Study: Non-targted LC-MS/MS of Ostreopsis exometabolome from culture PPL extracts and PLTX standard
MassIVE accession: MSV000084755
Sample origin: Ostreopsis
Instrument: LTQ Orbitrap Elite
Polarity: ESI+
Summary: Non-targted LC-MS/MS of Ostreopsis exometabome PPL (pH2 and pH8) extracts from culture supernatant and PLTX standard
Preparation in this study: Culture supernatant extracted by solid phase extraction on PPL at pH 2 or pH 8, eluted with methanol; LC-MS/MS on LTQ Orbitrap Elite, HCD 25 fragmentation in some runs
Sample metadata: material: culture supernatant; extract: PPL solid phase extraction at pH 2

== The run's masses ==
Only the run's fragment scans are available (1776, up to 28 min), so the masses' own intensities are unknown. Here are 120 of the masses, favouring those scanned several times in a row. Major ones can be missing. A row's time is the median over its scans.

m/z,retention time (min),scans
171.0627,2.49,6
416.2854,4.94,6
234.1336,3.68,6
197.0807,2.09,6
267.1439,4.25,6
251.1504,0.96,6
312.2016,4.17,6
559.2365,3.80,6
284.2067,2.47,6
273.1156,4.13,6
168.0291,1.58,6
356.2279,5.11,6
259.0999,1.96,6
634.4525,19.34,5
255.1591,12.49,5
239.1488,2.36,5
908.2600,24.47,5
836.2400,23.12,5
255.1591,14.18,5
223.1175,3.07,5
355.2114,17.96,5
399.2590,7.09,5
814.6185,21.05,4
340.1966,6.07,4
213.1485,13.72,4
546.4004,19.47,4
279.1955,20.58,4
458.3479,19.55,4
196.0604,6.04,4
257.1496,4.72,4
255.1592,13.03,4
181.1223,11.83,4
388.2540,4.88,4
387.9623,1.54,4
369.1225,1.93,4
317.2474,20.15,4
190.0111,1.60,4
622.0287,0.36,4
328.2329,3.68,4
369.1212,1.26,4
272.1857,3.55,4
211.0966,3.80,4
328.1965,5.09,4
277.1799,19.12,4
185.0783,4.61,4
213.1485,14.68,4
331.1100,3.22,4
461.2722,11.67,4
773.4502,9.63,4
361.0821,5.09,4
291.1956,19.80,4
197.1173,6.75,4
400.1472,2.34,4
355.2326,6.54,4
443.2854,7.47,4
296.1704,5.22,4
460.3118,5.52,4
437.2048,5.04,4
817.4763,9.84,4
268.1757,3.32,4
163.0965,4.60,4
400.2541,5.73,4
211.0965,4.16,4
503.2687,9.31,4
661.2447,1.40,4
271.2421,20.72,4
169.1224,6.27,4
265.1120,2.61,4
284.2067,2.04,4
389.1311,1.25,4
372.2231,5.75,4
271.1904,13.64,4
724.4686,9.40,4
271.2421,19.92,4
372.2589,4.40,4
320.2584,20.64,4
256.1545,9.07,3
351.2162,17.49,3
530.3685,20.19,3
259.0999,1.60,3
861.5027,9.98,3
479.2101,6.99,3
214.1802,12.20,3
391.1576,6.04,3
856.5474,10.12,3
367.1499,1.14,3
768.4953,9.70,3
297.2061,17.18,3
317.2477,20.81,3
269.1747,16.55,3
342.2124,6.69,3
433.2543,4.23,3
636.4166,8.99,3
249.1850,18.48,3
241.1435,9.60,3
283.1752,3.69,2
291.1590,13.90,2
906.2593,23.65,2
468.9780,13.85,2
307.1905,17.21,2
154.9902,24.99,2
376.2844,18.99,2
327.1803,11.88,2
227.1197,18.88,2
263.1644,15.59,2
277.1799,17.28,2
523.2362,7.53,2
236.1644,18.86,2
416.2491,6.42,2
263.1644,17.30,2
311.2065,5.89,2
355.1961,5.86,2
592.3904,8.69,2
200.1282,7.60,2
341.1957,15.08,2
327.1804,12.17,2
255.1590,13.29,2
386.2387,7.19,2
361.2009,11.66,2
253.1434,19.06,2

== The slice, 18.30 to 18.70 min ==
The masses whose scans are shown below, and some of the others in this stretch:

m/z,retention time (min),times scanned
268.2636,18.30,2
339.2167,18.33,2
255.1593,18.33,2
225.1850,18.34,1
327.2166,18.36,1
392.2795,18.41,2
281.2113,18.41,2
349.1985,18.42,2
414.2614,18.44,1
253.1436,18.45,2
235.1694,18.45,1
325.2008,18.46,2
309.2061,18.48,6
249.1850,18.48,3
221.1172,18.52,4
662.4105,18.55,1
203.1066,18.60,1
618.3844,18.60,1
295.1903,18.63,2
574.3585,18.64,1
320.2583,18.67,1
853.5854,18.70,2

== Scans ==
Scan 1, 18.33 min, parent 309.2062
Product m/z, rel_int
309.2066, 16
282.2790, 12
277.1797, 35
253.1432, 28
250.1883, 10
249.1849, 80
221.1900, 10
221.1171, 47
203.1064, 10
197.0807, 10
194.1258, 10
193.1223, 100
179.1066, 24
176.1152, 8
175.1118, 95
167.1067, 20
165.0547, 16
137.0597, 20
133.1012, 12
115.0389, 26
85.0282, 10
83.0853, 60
The ion is C18H29O4+. (p = 1.00).
Peaks: 309.2066 C18H29O4+ (precursor); 277.1797 C17H25O3+ loss of CH4O; 253.1432 C14H21O4+ loss of C4H8; 249.1849 C16H25O2+ loss of C2H4O2; 221.1900 C15H25O+ loss of C3H4O3; 221.1171 C13H17O3+ loss of C5H12O; 197.0807 C10H13O4+; 193.1223 C12H17O2+; 179.1066 C11H15O2+; 175.1118 C12H15O+; 167.1067 C10H15O2+; 165.0547 C9H9O3+; 137.0597 C8H9O2+; 133.1012 C10H13+; 115.0389 C5H7O3+; 85.0282 C4H5O2+; 83.0853 C6H11+

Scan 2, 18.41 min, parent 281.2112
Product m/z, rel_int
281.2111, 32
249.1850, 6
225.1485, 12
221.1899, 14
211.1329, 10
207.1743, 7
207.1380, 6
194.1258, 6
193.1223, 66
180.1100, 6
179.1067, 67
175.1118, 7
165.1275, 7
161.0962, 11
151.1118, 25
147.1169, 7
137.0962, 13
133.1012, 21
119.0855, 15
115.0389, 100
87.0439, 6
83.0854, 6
The ion is C17H29O3+. (p = 0.96).
Peaks: 281.2111 C17H29O3+ (precursor); 249.1850 C16H25O2+ loss of CH4O; 225.1485 C13H21O3+ loss of C4H8; 221.1899 C15H25O+ loss of C2H4O2; 211.1329 C12H19O3+ loss of C5H10; 207.1743 C14H23O+ loss of C3H6O2; 207.1380 C13H19O2+ loss of C4H10O; 193.1223 C12H17O2+ loss of C5H12O; 179.1067 C11H15O2+; 165.1275 C11H17O+; 151.1118 C10H15O+; 147.1169 C11H15+; 137.0962 C9H13O+; 133.1012 C10H13+; 119.0855 C9H11+; 115.0389 C5H7O3+; 87.0439 C4H7O2+; 83.0854 C6H11+

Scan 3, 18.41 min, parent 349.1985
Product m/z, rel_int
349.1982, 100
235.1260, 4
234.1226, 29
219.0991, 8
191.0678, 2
The ion is C18H30NaO5+. This ion alone may not settle the call. (p = 0.92).
Peaks: 349.1982 C18H30NaO5+ (precursor); 219.0991 C11H16NaO3+; 191.0678 C9H12NaO3+

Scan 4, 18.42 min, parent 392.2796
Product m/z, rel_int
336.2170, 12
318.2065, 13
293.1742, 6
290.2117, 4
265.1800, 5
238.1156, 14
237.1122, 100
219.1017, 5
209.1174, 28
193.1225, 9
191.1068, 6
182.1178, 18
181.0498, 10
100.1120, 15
The ion is C23H38NO4+. (p = 0.96).
Peaks: 336.2170 C19H30NO4+ loss of C4H8; 318.2065 C19H28NO3+ loss of C4H10O; 293.1742 C17H25O4+ loss of C6H13N; 290.2117 C18H28NO2+; 265.1800 C16H25O3+; 237.1122 C13H17O4+; 219.1017 C13H15O3+; 209.1174 C12H17O3+; 193.1225 C12H17O2+; 191.1068 C12H15O2+; 182.1178 C10H16NO2+; 181.0498 C9H9O4+; 100.1120 C6H14N+

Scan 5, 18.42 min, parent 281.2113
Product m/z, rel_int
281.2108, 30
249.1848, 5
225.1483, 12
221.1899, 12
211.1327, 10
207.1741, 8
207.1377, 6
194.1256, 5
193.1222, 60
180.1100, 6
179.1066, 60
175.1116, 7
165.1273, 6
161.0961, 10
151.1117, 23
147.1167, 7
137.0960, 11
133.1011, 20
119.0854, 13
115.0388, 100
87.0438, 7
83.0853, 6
The ion is C17H29O3+. (p = 0.96).
Peaks: 281.2108 C17H29O3+ (precursor); 249.1848 C16H25O2+ loss of CH4O; 225.1483 C13H21O3+ loss of C4H8; 221.1899 C15H25O+ loss of C2H4O2; 211.1327 C12H19O3+ loss of C5H10; 207.1741 C14H23O+ loss of C3H6O2; 207.1377 C13H19O2+ loss of C4H10O; 193.1222 C12H17O2+ loss of C5H12O; 179.1066 C11H15O2+; 165.1273 C11H17O+; 151.1117 C10H15O+; 147.1167 C11H15+; 137.0960 C9H13O+; 133.1011 C10H13+; 119.0854 C9H11+; 115.0388 C5H7O3+; 87.0438 C4H7O2+; 83.0853 C6H11+

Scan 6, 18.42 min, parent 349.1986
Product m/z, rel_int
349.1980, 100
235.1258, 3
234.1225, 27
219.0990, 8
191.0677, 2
The ion is C18H30NaO5+. This ion alone may not settle the call. (p = 0.92).
Peaks: 349.1980 C18H30NaO5+ (precursor); 219.0990 C11H16NaO3+; 191.0677 C9H12NaO3+

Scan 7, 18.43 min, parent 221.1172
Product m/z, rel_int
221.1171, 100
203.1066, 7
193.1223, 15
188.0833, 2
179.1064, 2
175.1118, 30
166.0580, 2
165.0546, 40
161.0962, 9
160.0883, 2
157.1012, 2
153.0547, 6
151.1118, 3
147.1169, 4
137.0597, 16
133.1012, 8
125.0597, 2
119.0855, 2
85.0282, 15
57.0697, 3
The ion is C13H17O3+. (p = 1.00).
Peaks: 221.1171 C13H17O3+ (precursor); 203.1066 C13H15O2+ loss of H2O; 193.1223 C12H17O2+ loss of CO; 179.1064 C11H15O2+ loss of C2H2O; 175.1118 C12H15O+ loss of CH2O2; 165.0546 C9H9O3+ loss of C4H8; 161.0962 C11H13O+ loss of C2H4O2; 157.1012 C12H13+ loss of CH2O2 + H2O; 153.0547 C8H9O3+ loss of C5H8; 151.1118 C10H15O+ loss of C3H2O2; 147.1169 C11H15+ loss of C2H2O3; 137.0597 C8H9O2+ loss of C5H8O; 133.1012 C10H13+ loss of C3H4O3; 125.0597 C7H9O2+ loss of C6H8O; 119.0855 C9H11+; 85.0282 C4H5O2+; 57.0697 C4H9+

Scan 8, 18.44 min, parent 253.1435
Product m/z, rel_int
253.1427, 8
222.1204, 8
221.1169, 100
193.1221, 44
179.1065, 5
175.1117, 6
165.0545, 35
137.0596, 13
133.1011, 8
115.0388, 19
Ion C14H21O4+, likely [M+H]+ of C14H20O4; structure open. (p = 0.95).
Structure candidates for C14H20O4 [M+H]+, most likely first: COC(=O)CCC(=O)C1=C(C)C(=O)CCC1(C)C (in silico): 0.09; COC(=O)C1(C)CC2C(=O)CC1(C)C(=O)C2(C)C: 0.07; other: 0.84
Peaks: 253.1427 C14H21O4+ (precursor); 221.1169 C13H17O3+ loss of CH4O; 193.1221 C12H17O2+ loss of C2H4O2; 179.1065 C11H15O2+ loss of C3H6O2; 175.1117 C12H15O+ loss of C2H6O3; 165.0545 C9H9O3+ loss of C5H12O; 137.0596 C8H9O2+; 133.1011 C10H13+; 115.0388 C5H7O3+

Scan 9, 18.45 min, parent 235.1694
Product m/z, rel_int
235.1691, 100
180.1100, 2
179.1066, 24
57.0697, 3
3,5-Ditert-butyl-4-hydroxybenzaldehyde, CC(C)(C)c1cc(C=O)cc(C(C)(C)C)c1O; C15H22O2, [M+H]+. No standard was run. (p = 0.91).
Structure candidates for C15H22O2 [M+H]+, most likely first: 3,5-Ditert-butyl-4-hydroxybenzaldehyde, CC(C)(C)c1cc(C=O)cc(C(C)(C)C)c1O: 0.91; 3,5-Di-tert-butylsalicylaldehyde, CC(C)(C)c1cc(C=O)c(O)c(C(C)(C)C)c1: 0.05; other: 0.04
Peaks: 235.1691 C15H23O2+ (precursor); 179.1066 C11H15O2+ (piece *c1cc(C=O)cc(C(C)(C)C)c1O); 57.0697 C4H9+ (piece *C(C)(C)C)

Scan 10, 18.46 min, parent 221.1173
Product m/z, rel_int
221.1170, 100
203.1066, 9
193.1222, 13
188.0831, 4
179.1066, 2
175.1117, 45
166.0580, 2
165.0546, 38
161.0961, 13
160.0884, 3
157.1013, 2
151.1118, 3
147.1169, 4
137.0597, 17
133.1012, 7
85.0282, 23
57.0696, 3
The ion is C13H17O3+. (p = 1.00).
Peaks: 221.1170 C13H17O3+ (precursor); 203.1066 C13H15O2+ loss of H2O; 193.1222 C12H17O2+ loss of CO; 179.1066 C11H15O2+ loss of C2H2O; 175.1117 C12H15O+ loss of CH2O2; 165.0546 C9H9O3+ loss of C4H8; 161.0961 C11H13O+ loss of C2H4O2; 157.1013 C12H13+ loss of CH2O2 + H2O; 151.1118 C10H15O+ loss of C3H2O2; 147.1169 C11H15+ loss of C2H2O3; 137.0597 C8H9O2+ loss of C5H8O; 133.1012 C10H13+ loss of C3H4O3; 85.0282 C4H5O2+; 57.0696 C4H9+

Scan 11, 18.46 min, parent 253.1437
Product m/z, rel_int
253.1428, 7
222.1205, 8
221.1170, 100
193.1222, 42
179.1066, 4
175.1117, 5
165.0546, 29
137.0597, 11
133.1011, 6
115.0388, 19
Ion C14H21O4+, likely [M+H]+ of C14H20O4; structure open. (p = 0.96).
Structure candidates for C14H20O4 [M+H]+, most likely first: COC(=O)CCC(=O)C1=C(C)C(=O)CCC1(C)C (in silico): 0.09; COC(=O)C1(C)CC2C(=O)CC1(C)C(=O)C2(C)C: 0.07; other: 0.84
Peaks: 253.1428 C14H21O4+ (precursor); 221.1170 C13H17O3+ loss of CH4O; 193.1222 C12H17O2+ loss of C2H4O2; 179.1066 C11H15O2+ loss of C3H6O2; 175.1117 C12H15O+ loss of C2H6O3; 165.0546 C9H9O3+ loss of C5H12O; 137.0597 C8H9O2+; 133.1011 C10H13+; 115.0388 C5H7O3+

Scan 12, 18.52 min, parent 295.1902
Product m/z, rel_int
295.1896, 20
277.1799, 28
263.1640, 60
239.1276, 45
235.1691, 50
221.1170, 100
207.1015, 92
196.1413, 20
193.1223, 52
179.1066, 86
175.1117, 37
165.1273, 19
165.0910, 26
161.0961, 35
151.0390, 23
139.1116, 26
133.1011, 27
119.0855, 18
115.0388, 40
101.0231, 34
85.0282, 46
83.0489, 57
Ion C17H27O4+, likely [M+H]+ of C17H26O4; structure open. (p = 0.90).
Peaks: 295.1896 C17H27O4+ (precursor); 277.1799 C17H25O3+ loss of H2O; 263.1640 C16H23O3+ loss of CH4O; 239.1276 C13H19O4+ loss of C4H8; 235.1691 C15H23O2+ loss of C2H4O2; 221.1170 C13H17O3+ loss of C4H10O; 207.1015 C12H15O3+ loss of C5H12O; 193.1223 C12H17O2+; 179.1066 C11H15O2+; 175.1117 C12H15O+; 165.1273 C11H17O+; 165.0910 C10H13O2+; 161.0961 C11H13O+; 151.0390 C8H7O3+; 139.1116 C9H15O+; 133.1011 C10H13+; 119.0855 C9H11+; 115.0388 C5H7O3+; 101.0231 C4H5O3+; 85.0282 C4H5O2+; 83.0489 C5H7O+

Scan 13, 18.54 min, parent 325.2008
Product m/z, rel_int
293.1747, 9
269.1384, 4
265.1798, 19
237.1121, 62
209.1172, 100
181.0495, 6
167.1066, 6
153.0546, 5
Ion C18H29O5+, likely [M+H]+ of C18H28O5; structure open. (p = 0.82).
Peaks: 293.1747 C17H25O4+ loss of CH4O; 269.1384 C14H21O5+ loss of C4H8; 265.1798 C16H25O3+ loss of C2H4O2; 237.1121 C13H17O4+ loss of C5H12O; 209.1172 C12H17O3+; 181.0495 C9H9O4+; 167.1066 C10H15O2+; 153.0546 C8H9O3+

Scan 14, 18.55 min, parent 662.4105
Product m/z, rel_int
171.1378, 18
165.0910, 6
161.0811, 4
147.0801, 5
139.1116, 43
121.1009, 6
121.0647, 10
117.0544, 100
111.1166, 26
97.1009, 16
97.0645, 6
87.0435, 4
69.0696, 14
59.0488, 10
Ion C33H60NO12+, likely [M+NH4]+ of C33H56O12; structure open. (p = 0.99).
Peaks: 171.1378 C10H19O2+; 165.0910 C10H13O2+; 161.0811 C7H13O4+; 147.0801 C10H11O+; 139.1116 C9H15O+; 121.1009 C9H13+; 121.0647 C8H9O+; 117.0544 C5H9O3+; 111.1166 C8H15+; 97.1009 C7H13+; 97.0645 C6H9O+; 87.0435 C4H7O2+; 69.0696 C5H9+; 59.0488 C3H7O+

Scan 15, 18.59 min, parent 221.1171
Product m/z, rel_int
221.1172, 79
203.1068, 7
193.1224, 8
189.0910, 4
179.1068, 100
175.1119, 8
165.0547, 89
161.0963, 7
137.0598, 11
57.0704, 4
The ion is C13H17O3+. (p = 1.00).
Peaks: 221.1172 C13H17O3+ (precursor); 203.1068 C13H15O2+ loss of H2O; 193.1224 C12H17O2+ loss of CO; 189.0910 C12H13O2+ loss of CH4O; 179.1068 C11H15O2+ loss of C2H2O; 175.1119 C12H15O+ loss of CH2O2; 165.0547 C9H9O3+ loss of C4H8; 161.0963 C11H13O+ loss of C2H4O2; 137.0598 C8H9O2+ loss of C5H8O; 57.0704 C4H9+

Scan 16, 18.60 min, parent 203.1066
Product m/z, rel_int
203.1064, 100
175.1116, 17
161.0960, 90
The ion is C13H15O2+. (p = 1.00).
Peaks: 203.1064 C13H15O2+ (precursor); 175.1116 C12H15O+ loss of CO; 161.0960 C11H13O+ loss of C2H2O

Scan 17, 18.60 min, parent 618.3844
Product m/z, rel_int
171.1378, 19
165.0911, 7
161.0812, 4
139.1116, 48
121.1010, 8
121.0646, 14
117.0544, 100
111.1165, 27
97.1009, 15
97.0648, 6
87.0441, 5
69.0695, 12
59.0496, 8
Ion C31H56NO11+, likely [M+NH4]+ of C31H52O11; structure open. (p = 0.98).
Peaks: 171.1378 C10H19O2+; 165.0911 C10H13O2+; 161.0812 C7H13O4+; 139.1116 C9H15O+; 121.1010 C9H13+; 121.0646 C8H9O+; 117.0544 C5H9O3+; 111.1165 C8H15+; 97.1009 C7H13+; 97.0648 C6H9O+; 87.0441 C4H7O2+; 69.0695 C5H9+; 59.0496 C3H7O+

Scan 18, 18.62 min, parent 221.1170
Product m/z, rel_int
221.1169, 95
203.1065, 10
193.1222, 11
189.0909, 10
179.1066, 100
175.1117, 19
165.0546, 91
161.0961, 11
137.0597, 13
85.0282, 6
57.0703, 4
The ion is C13H17O3+. (p = 1.00).
Peaks: 221.1169 C13H17O3+ (precursor); 203.1065 C13H15O2+ loss of H2O; 193.1222 C12H17O2+ loss of CO; 189.0909 C12H13O2+ loss of CH4O; 179.1066 C11H15O2+ loss of C2H2O; 175.1117 C12H15O+ loss of CH2O2; 165.0546 C9H9O3+ loss of C4H8; 161.0961 C11H13O+ loss of C2H4O2; 137.0597 C8H9O2+ loss of C5H8O; 85.0282 C4H5O2+; 57.0703 C4H9+

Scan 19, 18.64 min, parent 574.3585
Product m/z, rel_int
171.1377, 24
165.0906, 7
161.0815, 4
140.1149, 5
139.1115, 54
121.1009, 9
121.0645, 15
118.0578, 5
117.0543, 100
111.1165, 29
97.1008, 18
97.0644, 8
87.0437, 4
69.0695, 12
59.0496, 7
Ion C29H52NO10+, likely [M+NH4]+ of C29H48O10; structure open. (p = 0.99).
Peaks: 171.1377 C10H19O2+; 165.0906 C10H13O2+; 161.0815 C7H13O4+; 139.1115 C9H15O+; 121.1009 C9H13+; 121.0645 C8H9O+; 117.0543 C5H9O3+; 111.1165 C8H15+; 97.1008 C7H13+; 97.0644 C6H9O+; 87.0437 C4H7O2+; 69.0695 C5H9+; 59.0496 C3H7O+

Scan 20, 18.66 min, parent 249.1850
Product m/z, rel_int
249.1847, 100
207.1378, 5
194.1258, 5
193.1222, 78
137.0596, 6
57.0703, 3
The ion is C16H25O2+. (p = 1.00).
Peaks: 249.1847 C16H25O2+ (precursor); 207.1378 C13H19O2+ loss of C3H6; 193.1222 C12H17O2+ loss of C4H8; 137.0596 C8H9O2+; 57.0703 C4H9+

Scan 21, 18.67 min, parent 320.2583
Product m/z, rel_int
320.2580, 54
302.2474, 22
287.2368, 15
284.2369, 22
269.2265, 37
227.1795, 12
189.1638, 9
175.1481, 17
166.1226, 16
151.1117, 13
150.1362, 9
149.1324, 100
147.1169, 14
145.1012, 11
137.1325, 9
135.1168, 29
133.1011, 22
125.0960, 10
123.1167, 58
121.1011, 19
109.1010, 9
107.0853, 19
Ion C20H34NO2+, likely [M+H]+ of C20H33NO2; structure open. (p = 0.92).
Peaks: 320.2580 C20H34NO2+ (precursor); 302.2474 C20H32NO+ loss of H2O; 284.2369 C20H30N+ loss of 2 H2O; 227.1795 C17H23+; 189.1638 C14H21+; 175.1481 C13H19+; 166.1226 C10H16NO+; 151.1117 C10H15O+; 149.1324 C11H17+; 147.1169 C11H15+; 145.1012 C11H13+; 137.1325 C10H17+; 135.1168 C10H15+; 133.1011 C10H13+; 125.0960 C8H13O+; 123.1167 C9H15+; 121.1011 C9H13+; 109.1010 C8H13+; 107.0853 C8H11+

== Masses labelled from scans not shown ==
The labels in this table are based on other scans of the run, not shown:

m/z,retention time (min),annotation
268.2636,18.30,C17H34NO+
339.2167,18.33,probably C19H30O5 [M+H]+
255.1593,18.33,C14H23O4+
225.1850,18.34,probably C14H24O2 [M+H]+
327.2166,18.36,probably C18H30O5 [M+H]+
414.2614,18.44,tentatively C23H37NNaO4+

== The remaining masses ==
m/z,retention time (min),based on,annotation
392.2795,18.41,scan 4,C23H38NO4+
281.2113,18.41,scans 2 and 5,C17H29O3+
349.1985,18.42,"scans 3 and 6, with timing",probably [M+Na]+ of the molecule that gives 327.2166 (C18H30O5)
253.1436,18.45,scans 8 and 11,probably C14H20O4 [M+H]+
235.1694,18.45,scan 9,"3,5-Ditert-butyl-4-hydroxybenzaldehyde, C15H22O2 [M+H]+, usually a lab contaminant"
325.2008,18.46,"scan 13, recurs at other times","probably C18H28O5 [M+H]+ (perhaps background, or a peak's tail)"
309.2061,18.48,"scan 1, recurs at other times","C18H29O4+ (perhaps background, or a peak's tail)"
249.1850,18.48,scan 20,C16H25O2+
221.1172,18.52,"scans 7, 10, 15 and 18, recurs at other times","C13H17O3+ (perhaps background, or a peak's tail)"
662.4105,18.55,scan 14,probably C33H56O12 [M+NH4]+
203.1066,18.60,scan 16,C13H15O2+
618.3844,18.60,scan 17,probably C31H52O11 [M+NH4]+
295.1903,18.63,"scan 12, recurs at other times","probably C17H26O4 [M+H]+ (perhaps background, or a peak's tail)"
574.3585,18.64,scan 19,probably C29H48O10 [M+NH4]+
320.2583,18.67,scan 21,probably C20H33NO2 [M+H]+
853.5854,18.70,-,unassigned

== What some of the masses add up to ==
- At 18.36 min, 2 masses probably come from one molecule, C18H30O5: 327.2166 [M+H]+ and 349.1985 [M+Na]+.